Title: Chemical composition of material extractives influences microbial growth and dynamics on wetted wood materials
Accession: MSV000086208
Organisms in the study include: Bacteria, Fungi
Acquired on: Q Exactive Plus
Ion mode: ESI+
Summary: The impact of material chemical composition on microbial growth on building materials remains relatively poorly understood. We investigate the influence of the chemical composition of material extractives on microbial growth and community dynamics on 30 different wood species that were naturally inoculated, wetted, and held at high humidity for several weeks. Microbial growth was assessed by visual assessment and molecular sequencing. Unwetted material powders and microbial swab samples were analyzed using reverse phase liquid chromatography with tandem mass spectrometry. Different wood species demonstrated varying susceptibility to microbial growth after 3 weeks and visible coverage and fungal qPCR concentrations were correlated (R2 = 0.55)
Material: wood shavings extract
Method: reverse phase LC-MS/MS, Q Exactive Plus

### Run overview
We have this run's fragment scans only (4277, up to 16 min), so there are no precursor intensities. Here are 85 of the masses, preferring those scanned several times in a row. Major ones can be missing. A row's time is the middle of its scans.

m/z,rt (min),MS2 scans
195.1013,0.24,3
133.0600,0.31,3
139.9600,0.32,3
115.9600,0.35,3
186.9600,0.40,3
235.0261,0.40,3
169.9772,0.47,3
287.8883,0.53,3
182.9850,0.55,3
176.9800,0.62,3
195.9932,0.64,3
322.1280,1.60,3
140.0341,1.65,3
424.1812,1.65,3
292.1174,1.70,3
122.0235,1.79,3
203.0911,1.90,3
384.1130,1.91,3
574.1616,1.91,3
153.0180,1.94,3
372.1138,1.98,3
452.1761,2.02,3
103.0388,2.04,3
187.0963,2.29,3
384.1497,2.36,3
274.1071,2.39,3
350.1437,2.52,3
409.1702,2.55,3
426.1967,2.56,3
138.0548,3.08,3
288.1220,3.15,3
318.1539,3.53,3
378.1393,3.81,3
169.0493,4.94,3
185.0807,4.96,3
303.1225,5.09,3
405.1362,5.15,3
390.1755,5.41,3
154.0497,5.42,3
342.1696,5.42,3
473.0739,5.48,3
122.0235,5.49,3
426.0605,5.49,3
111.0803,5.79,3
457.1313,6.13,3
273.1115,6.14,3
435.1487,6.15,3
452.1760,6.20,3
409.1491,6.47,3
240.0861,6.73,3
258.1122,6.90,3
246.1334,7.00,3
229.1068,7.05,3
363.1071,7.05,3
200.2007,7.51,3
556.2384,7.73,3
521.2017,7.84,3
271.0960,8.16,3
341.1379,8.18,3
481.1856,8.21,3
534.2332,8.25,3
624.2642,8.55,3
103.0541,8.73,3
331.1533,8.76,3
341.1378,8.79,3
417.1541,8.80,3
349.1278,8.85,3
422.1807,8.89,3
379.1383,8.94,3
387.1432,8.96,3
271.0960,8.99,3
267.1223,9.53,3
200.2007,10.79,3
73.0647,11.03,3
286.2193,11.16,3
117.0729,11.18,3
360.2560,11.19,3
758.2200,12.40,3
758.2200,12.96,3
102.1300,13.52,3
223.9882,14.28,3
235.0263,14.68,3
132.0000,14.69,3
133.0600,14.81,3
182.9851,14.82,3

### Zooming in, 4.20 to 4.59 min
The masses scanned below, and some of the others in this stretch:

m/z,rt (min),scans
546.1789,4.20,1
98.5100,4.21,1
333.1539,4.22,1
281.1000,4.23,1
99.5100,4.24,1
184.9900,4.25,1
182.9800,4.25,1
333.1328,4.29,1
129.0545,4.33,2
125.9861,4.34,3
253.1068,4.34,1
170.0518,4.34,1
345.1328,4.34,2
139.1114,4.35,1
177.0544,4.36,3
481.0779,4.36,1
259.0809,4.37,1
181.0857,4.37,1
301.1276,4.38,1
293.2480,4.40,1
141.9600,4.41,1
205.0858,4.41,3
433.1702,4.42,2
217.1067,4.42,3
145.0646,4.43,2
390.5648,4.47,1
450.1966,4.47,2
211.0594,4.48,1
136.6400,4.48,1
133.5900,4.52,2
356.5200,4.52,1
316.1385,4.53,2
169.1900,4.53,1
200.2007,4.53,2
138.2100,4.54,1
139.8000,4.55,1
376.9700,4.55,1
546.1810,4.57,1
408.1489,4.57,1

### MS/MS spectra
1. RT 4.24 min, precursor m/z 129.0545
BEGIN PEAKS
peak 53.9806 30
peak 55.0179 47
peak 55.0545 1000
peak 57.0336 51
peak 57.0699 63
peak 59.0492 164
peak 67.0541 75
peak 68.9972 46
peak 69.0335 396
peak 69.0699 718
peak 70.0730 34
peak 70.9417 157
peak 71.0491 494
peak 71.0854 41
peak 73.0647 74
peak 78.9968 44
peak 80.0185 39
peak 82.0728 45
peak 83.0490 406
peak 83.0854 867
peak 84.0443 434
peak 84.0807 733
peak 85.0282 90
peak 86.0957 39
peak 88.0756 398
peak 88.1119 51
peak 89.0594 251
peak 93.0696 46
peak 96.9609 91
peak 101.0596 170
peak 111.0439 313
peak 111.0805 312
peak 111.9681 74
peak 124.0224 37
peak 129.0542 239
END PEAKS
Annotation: Losses from the precursor: H2O to 111.0439, CH2O2 to 83.0490, C2H4O2 to 69.0335, C2H2O3 to 55.0545. Fragments with one fitting formula: 111.0439 C6H7O2+, 101.0596 C5H9O2+, 89.0594 C4H9O2+, 85.0282 C4H5O2+, 84.0443 C4H6NO+, 83.0490 C5H7O+, 73.0647 C4H9O+, 71.0491 C4H7O+, 69.0699 C5H9+, 69.0335 C4H5O+, 67.0541 C5H7+, 59.0492 C3H7O+, 57.0699 C4H9+, 57.0336 C3H5O+, 55.0545 C4H7+. Often a marker: 89.0594 (polyethylene glycol unit), 84.0443 (glutamate or glutamine fragment); isomers are possible.

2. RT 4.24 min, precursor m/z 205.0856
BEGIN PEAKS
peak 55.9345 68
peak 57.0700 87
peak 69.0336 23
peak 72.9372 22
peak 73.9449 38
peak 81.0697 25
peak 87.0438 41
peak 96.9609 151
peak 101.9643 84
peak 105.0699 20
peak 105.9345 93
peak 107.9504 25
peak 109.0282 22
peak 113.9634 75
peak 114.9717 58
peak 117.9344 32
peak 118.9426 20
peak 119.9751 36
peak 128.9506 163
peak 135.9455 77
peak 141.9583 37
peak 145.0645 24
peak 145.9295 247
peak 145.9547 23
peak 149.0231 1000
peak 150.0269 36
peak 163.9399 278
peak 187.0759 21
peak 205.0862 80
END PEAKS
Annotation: [M+H-H2O]+ of C12H14O4; best candidate, uncertain: Monobutyl phthalate, CCCCOC(=O)c1ccccc1C(=O)O. Likely class: Benzene and substituted derivatives.
Peak assignments:
  57.0700 C4H9+
  87.0438 C4H7O2+
  149.0231 C8H5O3+ loss of C4H8
  205.0862 C12H13O3+ precursor
Structure candidates for C12H14O4 [M+H-H2O]+, most likely first:
  Monobutyl phthalate, CCCCOC(=O)c1ccccc1C(=O)O 59%
  something else 41%

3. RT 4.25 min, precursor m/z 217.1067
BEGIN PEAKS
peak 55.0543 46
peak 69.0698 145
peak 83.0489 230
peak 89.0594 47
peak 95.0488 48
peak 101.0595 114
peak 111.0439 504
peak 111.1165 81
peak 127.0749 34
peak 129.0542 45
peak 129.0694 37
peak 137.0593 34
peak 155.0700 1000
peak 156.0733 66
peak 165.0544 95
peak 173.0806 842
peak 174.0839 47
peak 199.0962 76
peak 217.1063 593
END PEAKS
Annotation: The ion is C10H17O5+.
Peak assignments:
  55.0543 C4H7+
  69.0698 C5H9+
  83.0489 C5H7O+
  89.0594 C4H9O2+
  95.0488 C6H7O+
  101.0595 C5H9O2+
  111.0439 C6H7O2+
  111.1165 C8H15+
  129.0542 C6H9O3+ loss of C4H8O2
  155.0700 C8H11O3+ loss of C2H6O2
  165.0544 C9H9O3+
  173.0806 C8H13O4+ loss of C2H4O
  199.0962 C10H15O4+ loss of H2O
  217.1063 C10H17O5+ precursor

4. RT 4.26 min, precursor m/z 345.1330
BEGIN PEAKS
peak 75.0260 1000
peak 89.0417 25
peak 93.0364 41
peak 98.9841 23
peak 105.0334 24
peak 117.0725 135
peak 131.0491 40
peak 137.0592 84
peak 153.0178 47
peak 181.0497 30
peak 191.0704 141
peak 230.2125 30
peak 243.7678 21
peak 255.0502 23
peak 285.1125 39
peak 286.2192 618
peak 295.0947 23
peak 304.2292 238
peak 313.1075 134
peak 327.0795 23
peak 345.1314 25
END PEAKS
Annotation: The ion is C19H21O6+. A better scan would help confirm this. Some main peaks are unassigned, so the spectrum may be mixed.

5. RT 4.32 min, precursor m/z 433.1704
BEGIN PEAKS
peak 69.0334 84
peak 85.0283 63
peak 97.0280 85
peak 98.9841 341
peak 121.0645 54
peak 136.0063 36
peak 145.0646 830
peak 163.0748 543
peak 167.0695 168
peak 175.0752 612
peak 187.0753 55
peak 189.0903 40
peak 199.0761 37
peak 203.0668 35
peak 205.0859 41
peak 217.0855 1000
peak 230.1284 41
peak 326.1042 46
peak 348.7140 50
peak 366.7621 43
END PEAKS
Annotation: The ion is C19H29O11+.
Peak assignments:
  69.0334 C4H5O+
  85.0283 C4H5O2+
  97.0280 C5H5O2+
  121.0645 C8H9O+
  145.0646 C10H9O+
  163.0748 C10H11O2+
  167.0695 C9H11O3+
  175.0752 C11H11O2+
  187.0753 C12H11O2+
  205.0859 C12H13O3+
  217.0855 C13H13O3+

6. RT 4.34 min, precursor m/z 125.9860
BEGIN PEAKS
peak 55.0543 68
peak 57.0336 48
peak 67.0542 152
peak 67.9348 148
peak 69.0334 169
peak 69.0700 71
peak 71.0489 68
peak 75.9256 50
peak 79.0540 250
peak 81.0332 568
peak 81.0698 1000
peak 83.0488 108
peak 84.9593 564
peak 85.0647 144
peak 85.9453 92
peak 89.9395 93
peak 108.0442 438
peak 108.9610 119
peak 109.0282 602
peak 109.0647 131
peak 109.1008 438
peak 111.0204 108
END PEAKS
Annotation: Not annotated.

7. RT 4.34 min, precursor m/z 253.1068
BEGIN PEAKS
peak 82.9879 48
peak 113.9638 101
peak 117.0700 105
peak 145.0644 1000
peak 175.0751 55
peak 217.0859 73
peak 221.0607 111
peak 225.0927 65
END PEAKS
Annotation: Tentative composition C13H17O5+.
Peak assignments:
  117.0700 C9H9+
  145.0644 C10H9O+
  175.0751 C11H11O2+ loss of C2H6O3
  217.0859 C13H13O3+ loss of 2 H2O
Structure candidates for C13H16O5 [M+H]+, most likely first:
  leptothalenone A, COc1cc2c(c(O)c1C(C)O)C(=O)CCC2O 9%
  2,3-bis(hydroxymethyl)-7-hydroxy-6-methoxy-1-tetralone, COc1cc2c(cc1O)C(=O)C(CO)C(CO)C2 8%
  Cc1ccc2c(c1O)C(=O)OC(CC(O)CO)C2 (in silico) 5%
  something else 78%

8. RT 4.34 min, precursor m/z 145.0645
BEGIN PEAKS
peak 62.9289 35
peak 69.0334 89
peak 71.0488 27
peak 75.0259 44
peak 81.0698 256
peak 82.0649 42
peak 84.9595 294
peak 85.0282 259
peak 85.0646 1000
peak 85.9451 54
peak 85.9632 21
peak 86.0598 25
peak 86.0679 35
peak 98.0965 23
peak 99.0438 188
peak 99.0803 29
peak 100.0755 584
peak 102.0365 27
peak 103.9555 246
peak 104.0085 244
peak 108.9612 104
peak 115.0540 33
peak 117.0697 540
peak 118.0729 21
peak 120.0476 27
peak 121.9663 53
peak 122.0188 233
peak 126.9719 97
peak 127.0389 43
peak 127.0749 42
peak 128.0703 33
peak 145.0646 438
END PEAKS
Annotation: Ion C10H9O+, likely [M+H]+ of C10H8O; structure open.

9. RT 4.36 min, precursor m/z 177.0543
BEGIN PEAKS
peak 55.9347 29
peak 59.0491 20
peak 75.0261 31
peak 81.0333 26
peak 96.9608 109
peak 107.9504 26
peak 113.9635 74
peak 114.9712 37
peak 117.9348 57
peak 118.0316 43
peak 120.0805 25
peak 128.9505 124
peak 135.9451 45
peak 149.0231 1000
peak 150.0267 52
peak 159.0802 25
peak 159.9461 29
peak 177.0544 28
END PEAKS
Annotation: [M+H-H2O]+ of C10H10O4; probably Monoethyl phthalate, CCOC(=O)c1ccccc1C(=O)O or a near isomer.
Peak assignments:
  149.0231 C8H5O3+ loss of C2H4
  177.0544 C10H9O3+ precursor
Structure candidates for C10H10O4 [M+H-H2O]+, most likely first:
  Monoethyl phthalate, CCOC(=O)c1ccccc1C(=O)O 26%
  something else 74%

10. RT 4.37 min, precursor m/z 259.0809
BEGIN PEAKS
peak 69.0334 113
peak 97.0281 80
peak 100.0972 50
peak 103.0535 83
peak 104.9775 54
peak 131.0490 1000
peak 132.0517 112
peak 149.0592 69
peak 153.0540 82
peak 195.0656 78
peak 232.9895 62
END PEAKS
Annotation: The ion is C11H15O7+.
Peak assignments:
  69.0334 C4H5O+
  97.0281 C5H5O2+
  103.0535 C8H7+
  131.0490 C9H7O+
  149.0592 C9H9O2+
  153.0540 C8H9O3+
  195.0656 C10H11O4+ loss of CH2O2 + H2O

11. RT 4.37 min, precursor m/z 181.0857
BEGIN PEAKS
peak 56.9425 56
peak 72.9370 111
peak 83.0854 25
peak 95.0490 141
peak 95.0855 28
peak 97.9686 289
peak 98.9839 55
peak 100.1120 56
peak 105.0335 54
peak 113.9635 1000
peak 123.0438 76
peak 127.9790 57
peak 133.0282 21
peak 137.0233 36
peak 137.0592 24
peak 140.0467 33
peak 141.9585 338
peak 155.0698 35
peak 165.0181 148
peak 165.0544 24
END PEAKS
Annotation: The ion is C10H13O3+. May be an in-source fragment. Some main peaks are unassigned, so the spectrum may be mixed.

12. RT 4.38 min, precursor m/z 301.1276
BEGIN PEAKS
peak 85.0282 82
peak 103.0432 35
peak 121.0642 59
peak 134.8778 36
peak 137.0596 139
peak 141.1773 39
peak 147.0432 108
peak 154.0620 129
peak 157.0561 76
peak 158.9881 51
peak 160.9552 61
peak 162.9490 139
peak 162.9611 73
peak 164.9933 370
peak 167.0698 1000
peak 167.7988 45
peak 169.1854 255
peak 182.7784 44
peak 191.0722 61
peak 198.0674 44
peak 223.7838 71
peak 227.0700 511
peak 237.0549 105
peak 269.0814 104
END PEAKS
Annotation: Tentative composition C14H21O7+.

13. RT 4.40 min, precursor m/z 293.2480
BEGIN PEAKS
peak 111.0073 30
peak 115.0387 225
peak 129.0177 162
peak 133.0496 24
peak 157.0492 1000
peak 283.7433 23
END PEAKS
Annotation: Unknown.

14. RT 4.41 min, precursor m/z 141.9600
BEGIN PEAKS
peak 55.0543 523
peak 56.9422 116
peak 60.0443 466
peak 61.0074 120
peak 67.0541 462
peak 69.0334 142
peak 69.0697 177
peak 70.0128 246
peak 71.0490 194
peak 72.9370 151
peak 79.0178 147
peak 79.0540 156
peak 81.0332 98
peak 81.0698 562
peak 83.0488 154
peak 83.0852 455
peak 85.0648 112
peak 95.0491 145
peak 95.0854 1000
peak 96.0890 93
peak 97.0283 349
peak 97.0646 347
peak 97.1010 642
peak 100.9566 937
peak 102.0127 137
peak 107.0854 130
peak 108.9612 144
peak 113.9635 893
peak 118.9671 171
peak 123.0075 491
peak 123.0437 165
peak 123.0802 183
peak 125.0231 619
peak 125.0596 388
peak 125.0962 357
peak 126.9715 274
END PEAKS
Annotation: Unassigned.

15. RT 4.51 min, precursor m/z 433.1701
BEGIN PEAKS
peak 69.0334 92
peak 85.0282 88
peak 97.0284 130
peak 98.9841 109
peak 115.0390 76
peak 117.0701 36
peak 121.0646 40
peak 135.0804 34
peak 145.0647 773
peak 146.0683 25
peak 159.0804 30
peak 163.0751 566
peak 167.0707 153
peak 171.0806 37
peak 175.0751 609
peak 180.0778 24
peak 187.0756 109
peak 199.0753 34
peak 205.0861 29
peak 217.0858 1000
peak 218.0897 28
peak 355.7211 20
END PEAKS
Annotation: The ion is C19H29O11+.
Peak assignments:
  69.0334 C4H5O+
  85.0282 C4H5O2+
  97.0284 C5H5O2+
  115.0390 C5H7O3+
  145.0647 C10H9O+
  163.0751 C10H11O2+
  167.0707 C9H11O3+
  175.0751 C11H11O2+
  187.0756 C12H11O2+
  217.0858 C13H13O3+

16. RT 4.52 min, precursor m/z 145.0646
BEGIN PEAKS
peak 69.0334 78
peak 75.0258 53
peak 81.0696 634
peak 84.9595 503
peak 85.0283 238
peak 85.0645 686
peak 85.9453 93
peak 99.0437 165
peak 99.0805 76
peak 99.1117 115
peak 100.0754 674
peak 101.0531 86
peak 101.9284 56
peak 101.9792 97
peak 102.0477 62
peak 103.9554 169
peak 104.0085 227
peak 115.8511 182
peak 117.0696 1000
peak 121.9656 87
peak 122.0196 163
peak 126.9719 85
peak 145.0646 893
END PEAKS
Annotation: Ion C10H9O+, likely [M+H]+ of C10H8O; structure open.

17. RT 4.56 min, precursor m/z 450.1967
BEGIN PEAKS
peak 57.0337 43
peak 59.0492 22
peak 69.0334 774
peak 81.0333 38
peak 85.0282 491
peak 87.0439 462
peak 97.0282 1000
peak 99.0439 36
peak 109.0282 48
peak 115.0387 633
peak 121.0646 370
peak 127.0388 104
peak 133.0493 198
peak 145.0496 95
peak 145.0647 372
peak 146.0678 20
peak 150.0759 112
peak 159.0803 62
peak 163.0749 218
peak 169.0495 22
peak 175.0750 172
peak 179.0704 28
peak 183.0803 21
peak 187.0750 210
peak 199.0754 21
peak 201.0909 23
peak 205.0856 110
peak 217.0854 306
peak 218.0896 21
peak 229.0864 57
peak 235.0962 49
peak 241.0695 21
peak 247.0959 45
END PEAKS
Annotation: [M+NH4]+ of C19H28O11: osmanthuside H, OCC1(O)COC(OCC2OC(OCCc3ccc(O)cc3)C(O)C(O)C2O)C1O, or an isomer much like it. Likely class: Phenols.
Peak assignments:
  57.0337 C3H5O+
  69.0334 C4H5O+
  85.0282 C4H5O2+
  87.0439 C4H7O2+
  97.0282 C5H5O2+
  109.0282 C6H5O2+
  115.0387 C5H7O3+
  121.0646 C8H9O+
  127.0388 C6H7O3+
  133.0493 C5H9O4+
  145.0496 C6H9O4+
  145.0647 C10H9O+
  150.0759 C5H12NO4+
  159.0803 C11H11O+
  163.0749 C10H11O2+
  175.0750 C11H11O2+
  187.0750 C12H11O2+
  205.0856 C12H13O3+
  217.0854 C13H13O3+
  229.0864 C14H13O3+
  235.0962 C13H15O4+
  247.0959 C14H15O4+

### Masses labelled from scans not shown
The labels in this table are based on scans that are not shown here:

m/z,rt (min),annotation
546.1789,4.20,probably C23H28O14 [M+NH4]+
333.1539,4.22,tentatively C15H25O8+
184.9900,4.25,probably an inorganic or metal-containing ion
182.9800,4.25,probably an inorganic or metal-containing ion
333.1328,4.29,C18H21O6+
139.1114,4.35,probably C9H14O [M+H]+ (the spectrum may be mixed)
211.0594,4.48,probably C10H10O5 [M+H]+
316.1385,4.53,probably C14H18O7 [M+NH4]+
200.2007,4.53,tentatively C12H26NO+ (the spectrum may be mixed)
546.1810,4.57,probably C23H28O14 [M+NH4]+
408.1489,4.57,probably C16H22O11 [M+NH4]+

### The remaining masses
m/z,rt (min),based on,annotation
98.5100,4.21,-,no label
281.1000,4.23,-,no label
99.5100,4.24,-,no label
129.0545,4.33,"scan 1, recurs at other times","no label (perhaps background, or a peak's tail)"
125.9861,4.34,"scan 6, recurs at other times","no label (perhaps background, or a peak's tail)"
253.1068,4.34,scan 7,tentatively C13H17O5+
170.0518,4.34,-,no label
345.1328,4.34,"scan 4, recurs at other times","probably C19H21O6+ (the spectrum may be mixed) (perhaps background, or a peak's tail)"
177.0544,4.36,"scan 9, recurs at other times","likely Monoethyl phthalate or an isomer, C10H10O4 [M+H-H2O]+, usually a lab contaminant (perhaps background, or a peak's tail)"
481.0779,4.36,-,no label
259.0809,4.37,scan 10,C11H15O7+
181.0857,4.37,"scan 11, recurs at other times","probably C10H13O3+ (the spectrum may be mixed) (perhaps background, or a peak's tail)"
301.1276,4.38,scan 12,tentatively C14H21O7+
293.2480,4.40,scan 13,no label
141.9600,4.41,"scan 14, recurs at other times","no label (perhaps background, or a peak's tail)"
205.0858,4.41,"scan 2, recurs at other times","tentatively Monobutyl phthalate, C12H14O4 [M+H-H2O]+, usually a lab contaminant (perhaps background, or a peak's tail)"
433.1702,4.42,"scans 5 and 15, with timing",probably [M+H]+ of the molecule that gives 450.1966 (osmanthuside H or an isomer)
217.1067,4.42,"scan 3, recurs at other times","C10H17O5+ (perhaps background, or a peak's tail)"
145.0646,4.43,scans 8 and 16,probably C10H8O [M+H]+
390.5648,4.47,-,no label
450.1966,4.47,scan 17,"osmanthuside H or an isomer, C19H28O11 [M+NH4]+"
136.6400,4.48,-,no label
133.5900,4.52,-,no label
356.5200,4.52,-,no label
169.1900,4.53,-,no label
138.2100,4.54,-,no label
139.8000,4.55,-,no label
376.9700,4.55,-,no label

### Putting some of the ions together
- At 4.47 min, 2 masses probably come from one molecule, osmanthuside H or an isomer (C19H28O11): 450.1966 [M+NH4]+ and 433.1702 [M+H]+.